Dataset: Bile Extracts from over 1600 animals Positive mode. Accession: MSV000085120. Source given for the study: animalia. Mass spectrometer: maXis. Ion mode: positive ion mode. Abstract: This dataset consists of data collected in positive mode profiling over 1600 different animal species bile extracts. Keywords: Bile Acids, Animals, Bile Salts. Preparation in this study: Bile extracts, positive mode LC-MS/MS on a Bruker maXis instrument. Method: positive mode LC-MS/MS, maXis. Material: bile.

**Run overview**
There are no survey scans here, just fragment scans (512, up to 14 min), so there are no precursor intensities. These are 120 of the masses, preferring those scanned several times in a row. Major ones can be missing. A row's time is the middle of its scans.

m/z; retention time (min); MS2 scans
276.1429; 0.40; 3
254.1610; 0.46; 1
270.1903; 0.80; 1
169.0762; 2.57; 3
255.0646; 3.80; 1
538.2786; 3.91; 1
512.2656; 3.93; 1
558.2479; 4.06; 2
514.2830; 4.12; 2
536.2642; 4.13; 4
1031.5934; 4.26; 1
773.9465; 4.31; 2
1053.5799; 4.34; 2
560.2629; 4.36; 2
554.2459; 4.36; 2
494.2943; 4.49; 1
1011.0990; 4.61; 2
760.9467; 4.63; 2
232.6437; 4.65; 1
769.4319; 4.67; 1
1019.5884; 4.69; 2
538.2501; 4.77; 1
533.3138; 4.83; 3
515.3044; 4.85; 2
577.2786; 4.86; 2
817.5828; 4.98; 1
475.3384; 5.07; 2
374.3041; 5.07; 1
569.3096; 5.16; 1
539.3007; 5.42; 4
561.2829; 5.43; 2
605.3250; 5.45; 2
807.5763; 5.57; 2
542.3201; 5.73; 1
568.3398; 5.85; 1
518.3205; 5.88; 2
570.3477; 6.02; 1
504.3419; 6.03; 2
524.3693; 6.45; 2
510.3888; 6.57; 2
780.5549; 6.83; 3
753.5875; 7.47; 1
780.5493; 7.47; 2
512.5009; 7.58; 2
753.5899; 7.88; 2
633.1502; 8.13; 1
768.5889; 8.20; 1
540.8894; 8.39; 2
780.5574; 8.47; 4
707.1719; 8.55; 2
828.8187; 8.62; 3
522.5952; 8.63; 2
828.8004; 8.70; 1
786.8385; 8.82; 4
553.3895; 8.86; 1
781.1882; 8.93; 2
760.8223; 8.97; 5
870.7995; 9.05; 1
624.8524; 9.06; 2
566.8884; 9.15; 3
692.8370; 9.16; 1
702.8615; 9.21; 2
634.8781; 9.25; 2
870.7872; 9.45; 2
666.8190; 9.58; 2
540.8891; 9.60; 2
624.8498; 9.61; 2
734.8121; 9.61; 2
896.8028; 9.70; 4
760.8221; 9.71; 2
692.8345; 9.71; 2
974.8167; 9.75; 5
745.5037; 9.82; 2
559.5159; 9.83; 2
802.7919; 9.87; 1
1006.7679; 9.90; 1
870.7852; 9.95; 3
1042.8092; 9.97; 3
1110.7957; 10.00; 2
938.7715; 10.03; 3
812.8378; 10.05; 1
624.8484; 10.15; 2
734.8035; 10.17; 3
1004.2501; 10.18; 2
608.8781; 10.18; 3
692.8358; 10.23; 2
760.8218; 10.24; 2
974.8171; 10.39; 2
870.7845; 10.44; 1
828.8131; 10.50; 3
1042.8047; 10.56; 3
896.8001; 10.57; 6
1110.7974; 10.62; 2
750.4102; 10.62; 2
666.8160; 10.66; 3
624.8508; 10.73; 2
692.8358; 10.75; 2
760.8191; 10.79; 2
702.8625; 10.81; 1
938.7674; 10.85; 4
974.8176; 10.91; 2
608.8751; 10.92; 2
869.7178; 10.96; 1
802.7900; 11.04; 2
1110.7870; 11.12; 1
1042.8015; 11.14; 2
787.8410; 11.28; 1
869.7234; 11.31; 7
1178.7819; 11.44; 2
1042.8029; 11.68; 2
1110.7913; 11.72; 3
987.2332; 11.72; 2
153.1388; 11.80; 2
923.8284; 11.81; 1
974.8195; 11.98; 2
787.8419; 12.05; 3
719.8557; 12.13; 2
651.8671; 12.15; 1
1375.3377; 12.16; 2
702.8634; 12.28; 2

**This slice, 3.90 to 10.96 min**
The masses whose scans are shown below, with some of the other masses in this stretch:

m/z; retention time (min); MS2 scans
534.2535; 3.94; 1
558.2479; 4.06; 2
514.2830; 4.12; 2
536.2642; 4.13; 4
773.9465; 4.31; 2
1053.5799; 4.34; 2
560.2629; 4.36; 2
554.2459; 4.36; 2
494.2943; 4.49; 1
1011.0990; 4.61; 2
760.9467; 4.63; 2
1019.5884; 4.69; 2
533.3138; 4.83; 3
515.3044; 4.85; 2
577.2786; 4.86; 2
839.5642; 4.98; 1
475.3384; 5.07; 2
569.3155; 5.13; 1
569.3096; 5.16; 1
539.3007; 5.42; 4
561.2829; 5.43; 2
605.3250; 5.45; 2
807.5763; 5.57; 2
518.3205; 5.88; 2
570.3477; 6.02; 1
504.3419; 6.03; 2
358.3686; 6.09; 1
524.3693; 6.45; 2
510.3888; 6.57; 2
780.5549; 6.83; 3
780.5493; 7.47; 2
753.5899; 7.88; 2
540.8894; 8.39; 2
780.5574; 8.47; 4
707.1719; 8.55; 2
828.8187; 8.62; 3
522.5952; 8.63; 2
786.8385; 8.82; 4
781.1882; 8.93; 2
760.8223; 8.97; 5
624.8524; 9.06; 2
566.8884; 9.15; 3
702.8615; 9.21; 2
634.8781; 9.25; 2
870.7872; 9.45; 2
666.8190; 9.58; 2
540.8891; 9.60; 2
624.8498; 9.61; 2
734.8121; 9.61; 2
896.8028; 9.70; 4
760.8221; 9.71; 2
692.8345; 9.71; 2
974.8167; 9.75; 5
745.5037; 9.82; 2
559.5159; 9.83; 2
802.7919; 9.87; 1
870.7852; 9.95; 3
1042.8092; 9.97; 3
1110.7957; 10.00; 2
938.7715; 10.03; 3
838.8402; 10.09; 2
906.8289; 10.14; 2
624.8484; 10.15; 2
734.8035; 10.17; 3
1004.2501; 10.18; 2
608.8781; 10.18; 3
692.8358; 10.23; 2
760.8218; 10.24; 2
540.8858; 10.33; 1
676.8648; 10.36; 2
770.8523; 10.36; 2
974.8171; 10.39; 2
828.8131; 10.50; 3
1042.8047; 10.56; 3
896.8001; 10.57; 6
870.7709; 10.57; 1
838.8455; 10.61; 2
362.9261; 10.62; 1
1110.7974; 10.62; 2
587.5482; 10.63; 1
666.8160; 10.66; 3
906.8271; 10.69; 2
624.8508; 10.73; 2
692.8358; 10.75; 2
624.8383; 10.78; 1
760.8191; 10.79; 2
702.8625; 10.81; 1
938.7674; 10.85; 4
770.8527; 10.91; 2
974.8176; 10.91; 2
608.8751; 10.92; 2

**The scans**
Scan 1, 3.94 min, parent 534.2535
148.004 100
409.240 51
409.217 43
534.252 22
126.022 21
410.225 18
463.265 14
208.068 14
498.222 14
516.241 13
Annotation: Ion C26H41NNaO7S+, likely [M+Na]+ of C26H41NO7S; structure open. This scan alone may not settle the call.
Fragment ions: m/z 126.022 C2H8NO3S+ | m/z 516.241 C26H39NNaO6S+ (loss of H2O) | m/z 534.252 precursor
Candidates for C26H41NO7S [M+Na]+, with the chance of each: CC(CCC(=O)NCCS(=O)(=O)O)C1CCC2C3C(O)CC4CC(=O)CCC4(C)C3CC(=O)C12C (in silico) (10%) | other (90%)

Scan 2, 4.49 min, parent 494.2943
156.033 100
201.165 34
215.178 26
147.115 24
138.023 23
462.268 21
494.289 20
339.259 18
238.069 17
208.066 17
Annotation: Composition C27H44NO5S+; not identified further. Class: Steroids and steroid derivatives.
Fragment ions: m/z 138.023 C3H8NO3S+ | m/z 156.033 C3H10NO4S+ | m/z 201.165 C15H21+ | m/z 215.178 C16H23+ | m/z 462.268 C26H40NO4S+ (loss of CH4O) | m/z 494.289 precursor

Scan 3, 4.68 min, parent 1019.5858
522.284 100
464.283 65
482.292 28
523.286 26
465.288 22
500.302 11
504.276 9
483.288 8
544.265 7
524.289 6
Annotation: Tentative composition C54H89KN2NaO12+. Another ion of the same compound would help confirm this.

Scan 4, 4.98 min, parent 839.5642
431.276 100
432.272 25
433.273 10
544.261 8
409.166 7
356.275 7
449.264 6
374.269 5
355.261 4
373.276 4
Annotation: Composition C48H80NaO10+; not identified further. This scan alone may not settle the call.
Fragment ions: m/z 373.276 C24H37O3+ | m/z 409.166 C24H25O6+

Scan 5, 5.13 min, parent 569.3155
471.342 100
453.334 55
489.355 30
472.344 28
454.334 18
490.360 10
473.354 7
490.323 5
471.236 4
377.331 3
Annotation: Ion C28H50NaO8S+, likely [M+Na]+ of C28H50O8S; structure open. Class: Steroids and steroid derivatives.
Fragment ions: m/z 453.334 C25H50NaO3S+ (loss of C3O5) | m/z 471.342 C28H48NaO4+ (loss of H2O4S) | m/z 489.355 C28H50NaO5+ (loss of SO3)

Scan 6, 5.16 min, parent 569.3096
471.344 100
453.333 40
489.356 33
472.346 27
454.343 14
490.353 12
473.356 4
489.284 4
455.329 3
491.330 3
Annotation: Ion C28H50NaO8S+, likely [M+Na]+ of C28H50O8S; structure open. Class: Steroids and steroid derivatives.
Fragment ions: m/z 453.333 C25H50NaO3S+ (loss of C3O5) | m/z 471.344 C28H48NaO4+ (loss of H2O4S) | m/z 473.356 C28H50NaO4+ (loss of O4S) | m/z 489.356 C28H50NaO5+ (loss of SO3)

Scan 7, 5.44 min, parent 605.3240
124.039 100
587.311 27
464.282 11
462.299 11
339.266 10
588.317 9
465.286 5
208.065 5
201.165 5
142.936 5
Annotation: Neutral losses: H2O to 587.311. Formula candidates: C32H49N2O7S+ 0.31.

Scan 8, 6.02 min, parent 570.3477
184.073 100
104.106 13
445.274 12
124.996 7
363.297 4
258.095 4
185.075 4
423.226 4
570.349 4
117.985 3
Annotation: Ion C30H53NO7P+, likely [M+H]+ of C30H52NO7P; structure open. This scan alone may not settle the call.
Fragment ions: m/z 104.106 C5H14NO+ | m/z 184.073 C5H15NO4P+ | m/z 445.274 C23H42O6P+ (loss of C7H11NO) | m/z 570.349 precursor

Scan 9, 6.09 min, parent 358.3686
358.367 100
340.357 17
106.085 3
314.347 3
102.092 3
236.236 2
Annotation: Composition C22H48NO2+; not identified further.
Fragment ions: m/z 340.357 C22H46NO+ (loss of H2O) | m/z 358.367 precursor

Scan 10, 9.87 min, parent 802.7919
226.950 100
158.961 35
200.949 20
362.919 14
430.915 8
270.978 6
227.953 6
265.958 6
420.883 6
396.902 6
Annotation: Probably not a sample metabolite as such: salt cluster ion, C9H13O20Cl2Na11K+.

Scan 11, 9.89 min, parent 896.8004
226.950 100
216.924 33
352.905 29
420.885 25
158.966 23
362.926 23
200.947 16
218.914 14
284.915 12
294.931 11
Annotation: Probably not a sample metabolite as such: salt cluster ion, C12H12O24ClNa14+. This scan alone may not settle the call.

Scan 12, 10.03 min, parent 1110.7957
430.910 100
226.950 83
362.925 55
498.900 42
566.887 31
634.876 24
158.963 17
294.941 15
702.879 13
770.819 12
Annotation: Probably not a sample metabolite as such: salt cluster ion, C16H12O28F6Na15+.

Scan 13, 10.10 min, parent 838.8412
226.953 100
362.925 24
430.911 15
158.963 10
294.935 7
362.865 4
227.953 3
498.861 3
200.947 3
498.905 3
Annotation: Likely salt cluster ion.

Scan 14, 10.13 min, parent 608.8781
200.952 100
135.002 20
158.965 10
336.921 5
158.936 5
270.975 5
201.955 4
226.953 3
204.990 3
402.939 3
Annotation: Likely inorganic or metal-containing ion.

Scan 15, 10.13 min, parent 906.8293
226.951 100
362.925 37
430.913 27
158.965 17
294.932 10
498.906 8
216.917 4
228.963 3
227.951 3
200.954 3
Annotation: Likely salt cluster ion. This scan alone may not settle the call.

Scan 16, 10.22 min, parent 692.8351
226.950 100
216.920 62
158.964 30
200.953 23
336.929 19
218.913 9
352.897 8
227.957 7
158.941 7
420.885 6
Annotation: Likely inorganic or metal-containing ion.

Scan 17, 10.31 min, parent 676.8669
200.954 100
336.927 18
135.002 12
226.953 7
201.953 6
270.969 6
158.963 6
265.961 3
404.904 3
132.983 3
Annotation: Likely inorganic or metal-containing ion.

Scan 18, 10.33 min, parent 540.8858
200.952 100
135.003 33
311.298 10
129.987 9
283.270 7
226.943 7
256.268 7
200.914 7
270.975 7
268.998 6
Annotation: Likely inorganic or metal-containing ion.

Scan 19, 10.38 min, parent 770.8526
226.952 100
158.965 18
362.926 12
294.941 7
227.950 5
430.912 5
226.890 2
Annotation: Likely salt cluster ion. This scan alone may not settle the call.

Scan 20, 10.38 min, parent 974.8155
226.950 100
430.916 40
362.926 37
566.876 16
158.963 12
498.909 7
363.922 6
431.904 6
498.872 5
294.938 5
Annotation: Tentative composition C63H108NO6+. This scan alone may not settle the call. Some main peaks are unassigned, so the spectrum may be mixed.

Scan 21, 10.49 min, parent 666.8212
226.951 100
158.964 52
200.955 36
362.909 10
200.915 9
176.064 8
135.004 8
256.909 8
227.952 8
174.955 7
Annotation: Likely inorganic or metal-containing ion.

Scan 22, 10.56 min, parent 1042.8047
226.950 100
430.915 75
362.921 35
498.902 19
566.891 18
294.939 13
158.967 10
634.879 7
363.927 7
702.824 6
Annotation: Likely salt cluster ion.

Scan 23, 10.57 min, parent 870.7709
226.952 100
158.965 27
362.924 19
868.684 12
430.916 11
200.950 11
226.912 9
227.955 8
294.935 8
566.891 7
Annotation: Probably not a sample metabolite as such: salt cluster ion, C9H16O25P2Na9K2+.

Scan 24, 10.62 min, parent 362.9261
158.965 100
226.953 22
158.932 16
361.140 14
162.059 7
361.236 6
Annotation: Likely salt cluster ion.

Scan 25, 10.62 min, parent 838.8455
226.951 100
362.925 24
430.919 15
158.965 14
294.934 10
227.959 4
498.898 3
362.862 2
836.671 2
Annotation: Probably not a sample metabolite as such: salt cluster ion, C12H8O20F6Na11+.

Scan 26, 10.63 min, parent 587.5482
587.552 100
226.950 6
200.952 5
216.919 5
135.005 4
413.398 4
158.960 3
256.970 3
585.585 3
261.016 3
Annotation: Likely inorganic or metal-containing ion.

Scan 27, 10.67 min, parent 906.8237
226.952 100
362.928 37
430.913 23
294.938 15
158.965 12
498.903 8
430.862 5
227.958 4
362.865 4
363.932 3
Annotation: Likely salt cluster ion.

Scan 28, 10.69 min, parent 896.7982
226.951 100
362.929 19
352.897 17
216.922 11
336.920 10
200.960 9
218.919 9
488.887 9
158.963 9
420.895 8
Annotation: Probably not a sample metabolite as such: salt cluster ion, C12H12O24ClNa14+. This scan alone may not settle the call.

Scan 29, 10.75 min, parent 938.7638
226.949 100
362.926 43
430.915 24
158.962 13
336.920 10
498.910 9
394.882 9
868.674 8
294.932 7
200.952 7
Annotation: Probably not a sample metabolite as such: salt cluster ion, C10H17O27P2Na10K2+. This scan alone may not settle the call.

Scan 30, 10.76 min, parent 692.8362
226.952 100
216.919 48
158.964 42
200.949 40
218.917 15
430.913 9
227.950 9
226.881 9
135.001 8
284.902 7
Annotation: Likely inorganic or metal-containing ion.

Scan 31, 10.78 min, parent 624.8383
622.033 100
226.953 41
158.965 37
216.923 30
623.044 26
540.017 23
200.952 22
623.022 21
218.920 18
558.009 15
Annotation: Likely inorganic or metal-containing ion. This scan alone may not settle the call.

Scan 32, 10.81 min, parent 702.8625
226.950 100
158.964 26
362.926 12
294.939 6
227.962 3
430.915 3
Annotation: Likely salt cluster ion. This scan alone may not settle the call.

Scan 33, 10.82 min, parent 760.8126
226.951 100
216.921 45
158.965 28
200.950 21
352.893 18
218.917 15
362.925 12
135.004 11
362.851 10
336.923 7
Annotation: Probably not a sample metabolite as such: salt cluster ion, C10H10O20ClNa12+.

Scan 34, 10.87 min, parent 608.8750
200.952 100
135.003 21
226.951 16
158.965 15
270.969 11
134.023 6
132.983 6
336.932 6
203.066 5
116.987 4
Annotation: Likely inorganic or metal-containing ion.

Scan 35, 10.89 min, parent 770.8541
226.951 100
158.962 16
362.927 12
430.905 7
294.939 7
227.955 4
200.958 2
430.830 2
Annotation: Likely salt cluster ion. This scan alone may not settle the call.

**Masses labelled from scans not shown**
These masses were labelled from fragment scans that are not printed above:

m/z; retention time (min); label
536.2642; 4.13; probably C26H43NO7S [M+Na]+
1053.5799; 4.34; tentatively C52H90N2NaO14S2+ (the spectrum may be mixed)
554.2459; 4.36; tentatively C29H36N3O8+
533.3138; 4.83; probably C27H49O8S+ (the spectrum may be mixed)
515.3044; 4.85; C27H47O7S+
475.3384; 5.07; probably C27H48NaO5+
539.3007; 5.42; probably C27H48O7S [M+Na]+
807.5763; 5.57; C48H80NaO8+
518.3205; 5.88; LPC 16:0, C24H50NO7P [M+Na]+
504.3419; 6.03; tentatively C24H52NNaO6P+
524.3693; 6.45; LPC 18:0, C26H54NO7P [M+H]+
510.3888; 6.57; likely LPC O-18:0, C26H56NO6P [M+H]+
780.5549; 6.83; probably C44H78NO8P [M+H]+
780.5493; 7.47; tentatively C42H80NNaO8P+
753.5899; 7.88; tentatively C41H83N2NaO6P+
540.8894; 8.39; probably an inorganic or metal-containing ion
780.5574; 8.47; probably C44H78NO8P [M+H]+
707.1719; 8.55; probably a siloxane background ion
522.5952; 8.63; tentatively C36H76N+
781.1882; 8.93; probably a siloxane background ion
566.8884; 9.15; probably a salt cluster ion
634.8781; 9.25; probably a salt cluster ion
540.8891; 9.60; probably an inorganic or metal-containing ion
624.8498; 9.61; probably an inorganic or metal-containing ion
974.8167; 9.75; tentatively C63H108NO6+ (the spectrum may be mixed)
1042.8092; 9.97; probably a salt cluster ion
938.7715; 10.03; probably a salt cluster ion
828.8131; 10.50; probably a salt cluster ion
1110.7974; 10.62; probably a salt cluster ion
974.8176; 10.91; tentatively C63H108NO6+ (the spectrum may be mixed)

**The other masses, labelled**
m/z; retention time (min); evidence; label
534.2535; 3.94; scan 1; probably C26H41NO7S [M+Na]+
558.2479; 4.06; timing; probably [M+2Na-H]+ of the molecule that gives 536.2642 (C26H43NO7S)
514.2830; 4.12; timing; probably [M+H]+ of the molecule that gives 536.2642 (C26H43NO7S)
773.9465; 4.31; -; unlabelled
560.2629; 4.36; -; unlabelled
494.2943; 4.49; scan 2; C27H44NO5S+
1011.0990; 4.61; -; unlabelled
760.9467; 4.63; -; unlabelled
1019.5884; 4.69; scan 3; tentatively C54H89KN2NaO12+
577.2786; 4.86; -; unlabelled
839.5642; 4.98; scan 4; probably C48H80NaO10+
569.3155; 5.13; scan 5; probably C28H50O8S [M+Na]+
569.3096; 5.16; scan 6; probably C28H50O8S [M+Na]+
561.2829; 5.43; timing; probably [M+2Na-H]+ of the molecule that gives 539.3007 (C27H48O7S)
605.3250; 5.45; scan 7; unlabelled
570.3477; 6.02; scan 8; probably C30H52NO7P [M+H]+
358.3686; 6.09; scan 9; C22H48NO2+
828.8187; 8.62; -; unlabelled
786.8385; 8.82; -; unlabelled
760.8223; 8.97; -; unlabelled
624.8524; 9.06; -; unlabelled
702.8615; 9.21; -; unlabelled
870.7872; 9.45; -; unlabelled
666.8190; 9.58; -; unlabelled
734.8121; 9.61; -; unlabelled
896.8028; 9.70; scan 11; probably a salt cluster ion
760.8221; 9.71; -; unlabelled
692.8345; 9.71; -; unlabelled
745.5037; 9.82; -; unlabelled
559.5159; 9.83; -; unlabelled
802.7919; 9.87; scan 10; probably a salt cluster ion
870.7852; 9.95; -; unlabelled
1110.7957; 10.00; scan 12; probably a salt cluster ion
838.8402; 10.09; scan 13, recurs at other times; probably a salt cluster ion (perhaps background, or a peak's tail)
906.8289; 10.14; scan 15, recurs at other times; probably a salt cluster ion (perhaps background, or a peak's tail)
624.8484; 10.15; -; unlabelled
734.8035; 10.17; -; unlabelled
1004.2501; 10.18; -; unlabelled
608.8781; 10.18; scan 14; probably an inorganic or metal-containing ion
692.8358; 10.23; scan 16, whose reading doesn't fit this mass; unlabelled
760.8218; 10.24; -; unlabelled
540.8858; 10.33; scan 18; probably an inorganic or metal-containing ion
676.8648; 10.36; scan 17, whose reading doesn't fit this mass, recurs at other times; unlabelled (perhaps background, or a peak's tail)
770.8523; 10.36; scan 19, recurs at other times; probably a salt cluster ion (perhaps background, or a peak's tail)
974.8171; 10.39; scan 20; tentatively C63H108NO6+ (the spectrum may be mixed)
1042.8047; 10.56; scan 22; probably a salt cluster ion
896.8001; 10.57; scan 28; probably a salt cluster ion
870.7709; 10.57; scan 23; probably a salt cluster ion
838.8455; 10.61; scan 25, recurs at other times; probably a salt cluster ion (perhaps background, or a peak's tail)
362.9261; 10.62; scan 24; probably a salt cluster ion
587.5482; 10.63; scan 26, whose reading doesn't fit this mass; unlabelled
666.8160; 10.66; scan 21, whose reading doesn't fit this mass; unlabelled
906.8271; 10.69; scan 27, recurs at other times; probably a salt cluster ion (perhaps background, or a peak's tail)
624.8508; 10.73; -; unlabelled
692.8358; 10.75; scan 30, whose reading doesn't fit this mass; unlabelled
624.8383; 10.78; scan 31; probably an inorganic or metal-containing ion
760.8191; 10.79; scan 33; probably a salt cluster ion
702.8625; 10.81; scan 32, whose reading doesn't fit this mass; unlabelled
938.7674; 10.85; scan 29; probably a salt cluster ion
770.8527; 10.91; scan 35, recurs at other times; probably a salt cluster ion (perhaps background, or a peak's tail)
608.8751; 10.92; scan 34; probably an inorganic or metal-containing ion

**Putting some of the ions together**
- At 4.13 min, 3 masses probably come from one molecule, C26H43NO7S: 536.2642 [M+Na]+, 514.2830 [M+H]+ and 558.2479 [M+2Na-H]+.
- At 5.42 min, 2 masses probably come from one molecule, C27H48O7S: 539.3007 [M+Na]+ and 561.2829 [M+2Na-H]+.